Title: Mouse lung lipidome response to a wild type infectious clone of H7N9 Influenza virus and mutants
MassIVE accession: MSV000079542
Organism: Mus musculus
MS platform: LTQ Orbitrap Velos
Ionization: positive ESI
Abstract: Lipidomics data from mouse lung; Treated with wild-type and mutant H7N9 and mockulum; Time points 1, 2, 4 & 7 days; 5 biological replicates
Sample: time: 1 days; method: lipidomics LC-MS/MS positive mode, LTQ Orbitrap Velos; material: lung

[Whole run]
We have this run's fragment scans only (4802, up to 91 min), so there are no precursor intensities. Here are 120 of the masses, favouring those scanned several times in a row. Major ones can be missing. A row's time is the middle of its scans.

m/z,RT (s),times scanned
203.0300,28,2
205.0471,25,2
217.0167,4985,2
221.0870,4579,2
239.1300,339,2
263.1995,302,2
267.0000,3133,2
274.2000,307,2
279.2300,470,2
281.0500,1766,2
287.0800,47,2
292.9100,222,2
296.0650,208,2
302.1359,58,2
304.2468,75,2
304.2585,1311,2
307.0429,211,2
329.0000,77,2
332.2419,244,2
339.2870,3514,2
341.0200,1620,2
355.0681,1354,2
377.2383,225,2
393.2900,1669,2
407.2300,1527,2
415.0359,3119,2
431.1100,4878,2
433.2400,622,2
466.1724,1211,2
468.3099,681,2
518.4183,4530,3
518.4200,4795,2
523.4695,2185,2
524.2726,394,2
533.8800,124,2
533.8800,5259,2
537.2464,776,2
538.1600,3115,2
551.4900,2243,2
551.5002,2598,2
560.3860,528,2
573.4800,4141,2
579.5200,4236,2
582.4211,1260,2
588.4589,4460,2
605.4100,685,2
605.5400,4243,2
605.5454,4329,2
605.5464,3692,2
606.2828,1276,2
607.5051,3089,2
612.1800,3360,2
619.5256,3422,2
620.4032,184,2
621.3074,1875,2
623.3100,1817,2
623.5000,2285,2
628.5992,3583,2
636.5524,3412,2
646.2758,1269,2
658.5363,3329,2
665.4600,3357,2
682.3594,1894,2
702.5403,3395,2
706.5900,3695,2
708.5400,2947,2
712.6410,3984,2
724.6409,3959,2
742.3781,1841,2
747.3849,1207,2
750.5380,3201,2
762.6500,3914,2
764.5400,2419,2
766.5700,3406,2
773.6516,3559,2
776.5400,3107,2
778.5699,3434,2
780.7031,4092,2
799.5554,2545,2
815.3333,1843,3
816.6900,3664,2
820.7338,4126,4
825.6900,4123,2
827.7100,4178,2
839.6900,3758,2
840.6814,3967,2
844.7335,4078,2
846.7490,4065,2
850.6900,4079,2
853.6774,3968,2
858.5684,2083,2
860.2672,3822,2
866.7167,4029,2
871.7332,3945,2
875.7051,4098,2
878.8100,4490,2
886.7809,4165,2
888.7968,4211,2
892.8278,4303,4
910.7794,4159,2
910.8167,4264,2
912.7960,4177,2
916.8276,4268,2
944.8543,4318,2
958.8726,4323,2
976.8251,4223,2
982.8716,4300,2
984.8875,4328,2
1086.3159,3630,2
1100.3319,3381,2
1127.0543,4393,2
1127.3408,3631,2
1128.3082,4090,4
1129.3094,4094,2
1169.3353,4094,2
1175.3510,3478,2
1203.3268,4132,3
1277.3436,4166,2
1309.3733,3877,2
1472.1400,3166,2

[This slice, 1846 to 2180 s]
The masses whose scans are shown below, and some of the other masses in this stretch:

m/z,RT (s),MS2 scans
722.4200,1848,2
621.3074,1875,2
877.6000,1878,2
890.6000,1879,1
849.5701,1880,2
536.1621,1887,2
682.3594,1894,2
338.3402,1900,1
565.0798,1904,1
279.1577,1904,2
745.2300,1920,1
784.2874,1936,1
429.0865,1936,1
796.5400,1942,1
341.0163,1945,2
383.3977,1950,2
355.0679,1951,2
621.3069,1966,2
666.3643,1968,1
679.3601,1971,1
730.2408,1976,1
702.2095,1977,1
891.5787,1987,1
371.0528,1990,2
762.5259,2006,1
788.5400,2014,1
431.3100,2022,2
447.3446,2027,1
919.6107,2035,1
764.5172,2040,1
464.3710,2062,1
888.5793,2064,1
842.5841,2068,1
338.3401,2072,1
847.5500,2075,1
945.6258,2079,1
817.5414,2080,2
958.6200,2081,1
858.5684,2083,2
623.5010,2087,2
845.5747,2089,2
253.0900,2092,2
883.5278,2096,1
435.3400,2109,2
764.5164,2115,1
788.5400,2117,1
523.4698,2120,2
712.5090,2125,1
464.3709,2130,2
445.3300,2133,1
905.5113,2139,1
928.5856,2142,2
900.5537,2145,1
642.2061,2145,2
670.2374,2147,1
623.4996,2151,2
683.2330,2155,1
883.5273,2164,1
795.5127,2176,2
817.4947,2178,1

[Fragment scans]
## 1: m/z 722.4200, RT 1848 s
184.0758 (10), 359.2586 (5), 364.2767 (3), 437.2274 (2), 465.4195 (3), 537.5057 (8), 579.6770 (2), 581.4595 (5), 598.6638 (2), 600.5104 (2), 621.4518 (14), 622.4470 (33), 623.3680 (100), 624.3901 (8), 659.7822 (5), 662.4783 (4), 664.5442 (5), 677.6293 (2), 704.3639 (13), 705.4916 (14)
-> Candidate ion formulas, none certain: C35H65NO12P+ 0.41.

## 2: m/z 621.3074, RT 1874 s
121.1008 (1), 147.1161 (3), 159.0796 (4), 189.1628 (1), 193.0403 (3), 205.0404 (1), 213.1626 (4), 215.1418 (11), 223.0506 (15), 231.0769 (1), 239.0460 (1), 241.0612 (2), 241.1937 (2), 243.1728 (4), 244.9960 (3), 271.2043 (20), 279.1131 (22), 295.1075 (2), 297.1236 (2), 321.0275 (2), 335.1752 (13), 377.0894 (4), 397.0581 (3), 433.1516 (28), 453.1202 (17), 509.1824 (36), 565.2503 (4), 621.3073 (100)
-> C33H51O7P2+; most likely C33H50O7P2 as [M+H]+. No structure assigned.
Assigned peaks:
  147.1161 = C11H15+
  159.0796 = C11H11O+
  213.1626 = C16H21+
  215.1418 = C15H19O+
  223.0506 = C11H12O3P+
  239.0460 = C11H12O4P+
  241.0612 = C11H14O4P+
  241.1937 = C18H25+
  243.1728 = C17H23O+
  244.9960 = C5H11O7P2+
  271.2043 = C19H27O+
  279.1131 = C15H20O3P+
  295.1075 = C15H20O4P+
  297.1236 = C15H22O4P+
  321.0275 = C11H15O7P2+
  335.1752 = C19H28O3P+
  377.0894 = C15H23O7P2+
  397.0581 = C17H19O7P2+
  433.1516 = C19H31O7P2+
  453.1202 = C21H27O7P2+
  509.1824 = C25H35O7P2+
  621.3073 = C33H51O7P2+ (precursor)

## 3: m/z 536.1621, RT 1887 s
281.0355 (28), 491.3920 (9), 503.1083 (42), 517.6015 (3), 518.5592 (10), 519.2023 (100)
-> Likely siloxane background ion. This scan alone may not settle the call.

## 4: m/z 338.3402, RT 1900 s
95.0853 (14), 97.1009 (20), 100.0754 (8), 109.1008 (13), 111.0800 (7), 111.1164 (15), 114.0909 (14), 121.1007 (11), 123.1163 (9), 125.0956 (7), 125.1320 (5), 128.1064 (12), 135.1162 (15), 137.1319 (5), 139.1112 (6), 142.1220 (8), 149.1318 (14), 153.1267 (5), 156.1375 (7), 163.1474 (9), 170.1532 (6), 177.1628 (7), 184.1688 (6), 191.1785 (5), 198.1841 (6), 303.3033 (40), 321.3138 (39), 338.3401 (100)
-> C22H44NO+; most likely C22H43NO as [M+H]+. No structure assigned. Likely class: Fatty Acyls.
Assigned peaks:
  95.0853 = C7H11+
  97.1009 = C7H13+
  100.0754 = C5H10NO+
  109.1008 = C8H13+
  111.0800 = C7H11O+
  111.1164 = C8H15+
  114.0909 = C6H12NO+
  121.1007 = C9H13+
  123.1163 = C9H15+
  125.0956 = C8H13O+
  125.1320 = C9H17+
  128.1064 = C7H14NO+
  135.1162 = C10H15+
  137.1319 = C10H17+
  139.1112 = C9H15O+
  142.1220 = C8H16NO+
  149.1318 = C11H17+
  153.1267 = C10H17O+
  156.1375 = C9H18NO+
  163.1474 = C12H19+
  170.1532 = C10H20NO+
  177.1628 = C13H21+
  184.1688 = C11H22NO+
  198.1841 = C12H24NO+
  303.3033 = C22H39+
  321.3138 = C22H41O+
  338.3401 = C22H44NO+ (precursor)

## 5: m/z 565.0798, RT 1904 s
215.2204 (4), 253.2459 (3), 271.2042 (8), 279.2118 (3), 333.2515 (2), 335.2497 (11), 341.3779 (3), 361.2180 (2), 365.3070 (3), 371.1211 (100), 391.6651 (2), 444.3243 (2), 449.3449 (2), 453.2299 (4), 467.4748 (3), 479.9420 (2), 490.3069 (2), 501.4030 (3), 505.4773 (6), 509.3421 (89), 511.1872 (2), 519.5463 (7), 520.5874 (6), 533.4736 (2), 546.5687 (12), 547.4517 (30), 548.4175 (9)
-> [M+H]+ of C16H26N2O16P2; a weak lead is dTDP-D-glucose, Cc1cn(C2CC(O)C(COP(=O)(O)OP(=O)(O)OC3OC(CO)C(O)C(O)C3O)O2)c(=O)[nH]c1=O or something close to it. Some main peaks are unassigned, so the spectrum may be mixed.

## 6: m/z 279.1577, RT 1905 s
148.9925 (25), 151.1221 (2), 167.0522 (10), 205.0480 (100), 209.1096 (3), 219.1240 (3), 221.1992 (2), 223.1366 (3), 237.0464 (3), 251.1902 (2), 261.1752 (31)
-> The ion is C16H23O4+. This scan alone may not settle the call. Some main peaks are unassigned, so the spectrum may be mixed.

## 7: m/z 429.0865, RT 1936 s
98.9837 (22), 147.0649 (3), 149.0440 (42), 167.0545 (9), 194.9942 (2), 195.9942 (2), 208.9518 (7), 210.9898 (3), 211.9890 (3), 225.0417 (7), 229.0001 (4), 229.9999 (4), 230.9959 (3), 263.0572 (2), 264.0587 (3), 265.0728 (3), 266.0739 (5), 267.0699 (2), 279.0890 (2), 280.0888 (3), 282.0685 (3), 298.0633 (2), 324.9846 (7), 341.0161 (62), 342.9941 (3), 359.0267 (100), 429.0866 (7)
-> Likely siloxane background ion.

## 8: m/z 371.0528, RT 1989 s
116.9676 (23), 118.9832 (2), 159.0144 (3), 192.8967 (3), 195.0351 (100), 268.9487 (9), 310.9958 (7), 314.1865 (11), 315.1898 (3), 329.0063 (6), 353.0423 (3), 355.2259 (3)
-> Likely metal adduct ion.

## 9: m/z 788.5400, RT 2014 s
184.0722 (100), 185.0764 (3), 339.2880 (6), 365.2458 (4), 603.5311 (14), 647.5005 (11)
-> C42H79NO10P+; most likely C42H78NO10P as [M+H]+. No structure assigned. Likely class: Glycerophospholipids.
Assigned peaks:
  184.0722 = C5H15NO4P+
  339.2880 = C21H39O3+
  603.5311 = C39H71O4+
  647.5005 = C36H72O7P+

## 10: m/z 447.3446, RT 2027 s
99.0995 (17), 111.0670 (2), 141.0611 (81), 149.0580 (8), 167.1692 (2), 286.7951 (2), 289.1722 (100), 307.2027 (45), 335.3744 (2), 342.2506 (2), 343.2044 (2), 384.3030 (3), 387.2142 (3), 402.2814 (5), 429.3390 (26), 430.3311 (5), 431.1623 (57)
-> Best ion formula, uncertain: C28H47O4+. Some main peaks are unassigned, so the spectrum may be mixed.

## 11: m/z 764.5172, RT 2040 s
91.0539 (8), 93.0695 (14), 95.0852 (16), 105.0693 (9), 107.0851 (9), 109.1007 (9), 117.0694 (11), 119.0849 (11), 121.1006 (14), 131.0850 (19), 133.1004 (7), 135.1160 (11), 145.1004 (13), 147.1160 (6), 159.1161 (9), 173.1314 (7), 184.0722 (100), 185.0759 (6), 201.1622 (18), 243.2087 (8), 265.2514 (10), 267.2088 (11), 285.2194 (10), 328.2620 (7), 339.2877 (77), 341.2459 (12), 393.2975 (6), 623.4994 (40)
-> The ion is C43H75NO8P+. Likely class: Glycerophospholipids.
Assigned peaks:
  91.0539 = C7H7+
  93.0695 = C7H9+
  95.0852 = C7H11+
  105.0693 = C8H9+
  107.0851 = C8H11+
  109.1007 = C8H13+
  117.0694 = C9H9+
  119.0849 = C9H11+
  121.1006 = C9H13+
  131.0850 = C10H11+
  133.1004 = C10H13+
  135.1160 = C10H15+
  145.1004 = C11H13+
  147.1160 = C11H15+
  159.1161 = C12H15+
  173.1314 = C13H17+
  184.0722 = C5H15NO4P+
  201.1622 = C15H21+
  243.2087 = C18H27+
  265.2514 = C18H33O+
  267.2088 = C20H27+
  285.2194 = C20H29O+
  328.2620 = C22H34NO+
  339.2877 = C21H39O3+
  341.2459 = C23H33O2+
  393.2975 = C24H41O4+

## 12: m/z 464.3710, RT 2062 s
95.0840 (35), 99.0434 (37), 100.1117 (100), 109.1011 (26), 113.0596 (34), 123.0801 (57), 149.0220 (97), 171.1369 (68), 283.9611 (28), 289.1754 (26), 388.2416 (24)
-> Fragments with one fitting formula: 123.0801 C8H11O+, 113.0596 C6H9O2+, 109.1011 C8H13+, 100.1117 C6H14N+.

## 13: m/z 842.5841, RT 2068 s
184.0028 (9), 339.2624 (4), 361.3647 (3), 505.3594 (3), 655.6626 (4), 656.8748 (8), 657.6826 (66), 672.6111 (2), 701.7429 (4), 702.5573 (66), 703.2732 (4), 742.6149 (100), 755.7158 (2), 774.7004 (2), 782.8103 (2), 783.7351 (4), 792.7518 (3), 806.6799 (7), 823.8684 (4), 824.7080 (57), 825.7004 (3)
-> The ion is C46H85NO10P+. This scan alone may not settle the call.

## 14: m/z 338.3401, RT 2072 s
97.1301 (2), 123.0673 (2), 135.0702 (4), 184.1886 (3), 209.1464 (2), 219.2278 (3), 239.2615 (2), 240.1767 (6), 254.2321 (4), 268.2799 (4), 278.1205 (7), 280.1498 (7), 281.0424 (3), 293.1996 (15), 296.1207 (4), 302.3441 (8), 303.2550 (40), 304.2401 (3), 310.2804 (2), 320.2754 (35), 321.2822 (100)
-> Best ion formula, uncertain: C22H44NO+. This scan alone may not settle the call. Some main peaks are unassigned, so the spectrum may be mixed.

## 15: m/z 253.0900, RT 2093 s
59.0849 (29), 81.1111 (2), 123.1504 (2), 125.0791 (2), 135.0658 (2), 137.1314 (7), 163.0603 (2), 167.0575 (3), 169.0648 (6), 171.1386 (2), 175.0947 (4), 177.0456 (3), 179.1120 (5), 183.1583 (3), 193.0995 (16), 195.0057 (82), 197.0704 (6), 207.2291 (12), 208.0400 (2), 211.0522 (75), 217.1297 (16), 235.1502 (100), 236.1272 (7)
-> Fragments with one fitting formula: 59.0849 C4H11+.

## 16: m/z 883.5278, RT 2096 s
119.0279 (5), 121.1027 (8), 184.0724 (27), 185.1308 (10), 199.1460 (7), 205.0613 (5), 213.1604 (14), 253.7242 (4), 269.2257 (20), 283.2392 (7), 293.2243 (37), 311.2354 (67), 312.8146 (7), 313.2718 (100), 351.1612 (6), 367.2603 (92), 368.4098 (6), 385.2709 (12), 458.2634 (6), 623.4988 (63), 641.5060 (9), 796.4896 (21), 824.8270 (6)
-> Lipid PI 38:6 (C47H79O13P, [M+H]+); chains and positions are not fixed.
Assigned peaks:
  185.1308 = C14H17+
  205.0613 = C8H14O4P+
  269.2257 = C20H29+
  311.2354 = C22H31O+
  313.2718 = C19H37O3+

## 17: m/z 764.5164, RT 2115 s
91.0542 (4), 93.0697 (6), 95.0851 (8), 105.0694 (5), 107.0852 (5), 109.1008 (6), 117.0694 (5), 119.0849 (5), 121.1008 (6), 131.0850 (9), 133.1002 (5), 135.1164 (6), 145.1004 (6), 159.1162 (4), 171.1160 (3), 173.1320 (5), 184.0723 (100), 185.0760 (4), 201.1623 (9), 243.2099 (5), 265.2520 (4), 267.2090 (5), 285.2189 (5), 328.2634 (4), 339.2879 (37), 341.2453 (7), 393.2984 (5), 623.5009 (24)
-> The ion is C43H75NO8P+. Likely class: Glycerophospholipids.
Assigned peaks:
  91.0542 = C7H7+
  93.0697 = C7H9+
  95.0851 = C7H11+
  105.0694 = C8H9+
  107.0852 = C8H11+
  109.1008 = C8H13+
  117.0694 = C9H9+
  119.0849 = C9H11+
  121.1008 = C9H13+
  131.0850 = C10H11+
  133.1002 = C10H13+
  135.1164 = C10H15+
  145.1004 = C11H13+
  159.1162 = C12H15+
  173.1320 = C13H17+
  184.0723 = C5H15NO4P+
  201.1623 = C15H21+
  243.2099 = C18H27+
  265.2520 = C18H33O+
  267.2090 = C20H27+
  285.2189 = C20H29O+
  339.2879 = C21H39O3+
  393.2984 = C24H41O4+
  623.5009 = C41H67O4+

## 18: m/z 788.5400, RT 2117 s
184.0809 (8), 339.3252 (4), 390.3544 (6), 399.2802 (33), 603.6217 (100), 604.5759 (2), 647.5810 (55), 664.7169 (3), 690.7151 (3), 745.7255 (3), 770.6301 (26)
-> Best ion formula, uncertain: C42H79NO10P+. Some main peaks are unassigned, so the spectrum may be mixed.

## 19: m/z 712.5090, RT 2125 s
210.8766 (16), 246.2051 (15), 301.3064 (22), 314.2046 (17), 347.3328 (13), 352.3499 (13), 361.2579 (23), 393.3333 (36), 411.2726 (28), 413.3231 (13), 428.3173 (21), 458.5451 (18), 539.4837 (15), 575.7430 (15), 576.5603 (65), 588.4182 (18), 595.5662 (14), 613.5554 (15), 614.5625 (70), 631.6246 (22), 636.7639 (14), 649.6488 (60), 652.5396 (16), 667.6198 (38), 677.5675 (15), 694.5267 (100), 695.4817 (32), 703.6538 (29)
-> Losses from the precursor: NH3 to 695.4817.

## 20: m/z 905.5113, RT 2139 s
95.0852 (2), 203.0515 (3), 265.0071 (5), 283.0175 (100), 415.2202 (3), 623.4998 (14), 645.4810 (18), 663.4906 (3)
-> Lipid PI 38:6 (C47H79O13P, [M+Na]+); chains and positions are not fixed.
Assigned peaks:
  265.0071 = C6H11NaO8P+
  283.0175 = C6H13NaO9P+

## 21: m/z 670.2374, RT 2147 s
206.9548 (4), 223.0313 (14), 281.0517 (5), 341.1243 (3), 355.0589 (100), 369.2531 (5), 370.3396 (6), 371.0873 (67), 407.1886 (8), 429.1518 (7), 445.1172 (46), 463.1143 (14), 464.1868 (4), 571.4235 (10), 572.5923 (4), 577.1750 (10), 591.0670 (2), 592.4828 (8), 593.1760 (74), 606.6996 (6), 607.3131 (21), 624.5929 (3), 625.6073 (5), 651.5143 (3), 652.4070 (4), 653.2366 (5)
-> Unknown.

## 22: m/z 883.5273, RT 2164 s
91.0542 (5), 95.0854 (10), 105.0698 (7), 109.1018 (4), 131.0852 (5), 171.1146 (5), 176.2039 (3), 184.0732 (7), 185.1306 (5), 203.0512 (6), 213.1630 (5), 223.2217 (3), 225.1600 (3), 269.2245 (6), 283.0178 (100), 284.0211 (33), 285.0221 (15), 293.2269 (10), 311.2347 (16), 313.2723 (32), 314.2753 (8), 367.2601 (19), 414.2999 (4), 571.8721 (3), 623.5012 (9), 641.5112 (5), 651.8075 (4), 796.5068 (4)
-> A weak lead: PI 36:3, C45H81O13P, [M+Na]+.
Assigned peaks:
  91.0542 = C7H7+
  95.0854 = C7H11+
  105.0698 = C8H9+
  131.0852 = C10H11+
  203.0512 = C6H12NaO6+
  213.1630 = C16H21+
  269.2245 = C20H29+
  283.0178 = C6H13NaO9P+
  313.2723 = C19H37O3+

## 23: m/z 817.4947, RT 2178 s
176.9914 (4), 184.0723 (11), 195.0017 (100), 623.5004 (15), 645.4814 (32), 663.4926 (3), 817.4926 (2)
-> Best ion formula, uncertain: C44H75NaO10P+.
Assigned peaks:
  176.9914 = C3H7NaO5P+
  195.0017 = C3H9NaO6P+
  817.4926 = C44H75NaO10P+ (precursor)

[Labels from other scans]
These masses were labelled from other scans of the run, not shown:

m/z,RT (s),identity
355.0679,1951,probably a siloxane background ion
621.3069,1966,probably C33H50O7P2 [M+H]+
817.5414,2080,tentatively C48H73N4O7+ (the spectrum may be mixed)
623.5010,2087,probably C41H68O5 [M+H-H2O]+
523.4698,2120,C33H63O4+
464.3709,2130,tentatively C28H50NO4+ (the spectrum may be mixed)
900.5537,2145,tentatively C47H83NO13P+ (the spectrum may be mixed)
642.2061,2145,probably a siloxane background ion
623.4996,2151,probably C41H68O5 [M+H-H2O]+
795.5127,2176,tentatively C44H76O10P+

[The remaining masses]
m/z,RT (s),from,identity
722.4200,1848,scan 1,unknown
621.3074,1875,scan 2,probably C33H50O7P2 [M+H]+
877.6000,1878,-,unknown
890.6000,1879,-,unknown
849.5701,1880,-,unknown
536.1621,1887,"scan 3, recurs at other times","probably a siloxane background ion (perhaps background, or a peak's tail)"
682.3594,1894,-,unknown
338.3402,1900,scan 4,probably C22H43NO [M+H]+
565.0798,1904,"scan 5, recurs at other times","tentatively dTDP-D-glucose or an isomer, C16H26N2O16P2 [M+H]+ (the spectrum may be mixed) (perhaps background, or a peak's tail)"
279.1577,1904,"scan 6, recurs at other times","probably C16H23O4+ (the spectrum may be mixed) (perhaps background, or a peak's tail)"
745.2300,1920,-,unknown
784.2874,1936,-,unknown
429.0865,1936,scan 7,probably a siloxane background ion
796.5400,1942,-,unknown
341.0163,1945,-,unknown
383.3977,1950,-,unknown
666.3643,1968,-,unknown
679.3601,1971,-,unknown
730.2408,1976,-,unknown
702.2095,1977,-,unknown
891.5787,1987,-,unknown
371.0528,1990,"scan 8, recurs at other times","probably a metal adduct ion (perhaps background, or a peak's tail)"
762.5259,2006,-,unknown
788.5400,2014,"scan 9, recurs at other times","probably C42H78NO10P [M+H]+ (perhaps background, or a peak's tail)"
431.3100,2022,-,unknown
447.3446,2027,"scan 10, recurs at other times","tentatively C28H47O4+ (the spectrum may be mixed) (perhaps background, or a peak's tail)"
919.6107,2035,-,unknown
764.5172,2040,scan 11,C43H75NO8P+
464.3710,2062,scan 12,unknown
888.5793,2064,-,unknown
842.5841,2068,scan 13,probably C46H85NO10P+
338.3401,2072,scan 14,tentatively C22H44NO+ (the spectrum may be mixed)
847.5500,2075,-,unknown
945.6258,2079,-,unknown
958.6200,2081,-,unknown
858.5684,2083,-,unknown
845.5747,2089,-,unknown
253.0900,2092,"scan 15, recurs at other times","unknown (perhaps background, or a peak's tail)"
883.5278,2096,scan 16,"PI 38:6, C47H79O13P [M+H]+"
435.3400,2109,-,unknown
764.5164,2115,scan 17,C43H75NO8P+
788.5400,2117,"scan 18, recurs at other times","tentatively C42H79NO10P+ (the spectrum may be mixed) (perhaps background, or a peak's tail)"
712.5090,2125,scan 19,unknown
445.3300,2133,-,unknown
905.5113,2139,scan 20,"PI 38:6, C47H79O13P [M+Na]+"
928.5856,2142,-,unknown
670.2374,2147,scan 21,unknown
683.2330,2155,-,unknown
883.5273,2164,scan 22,"tentatively PI 36:3, C45H81O13P [M+Na]+"
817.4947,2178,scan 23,tentatively C44H75NaO10P+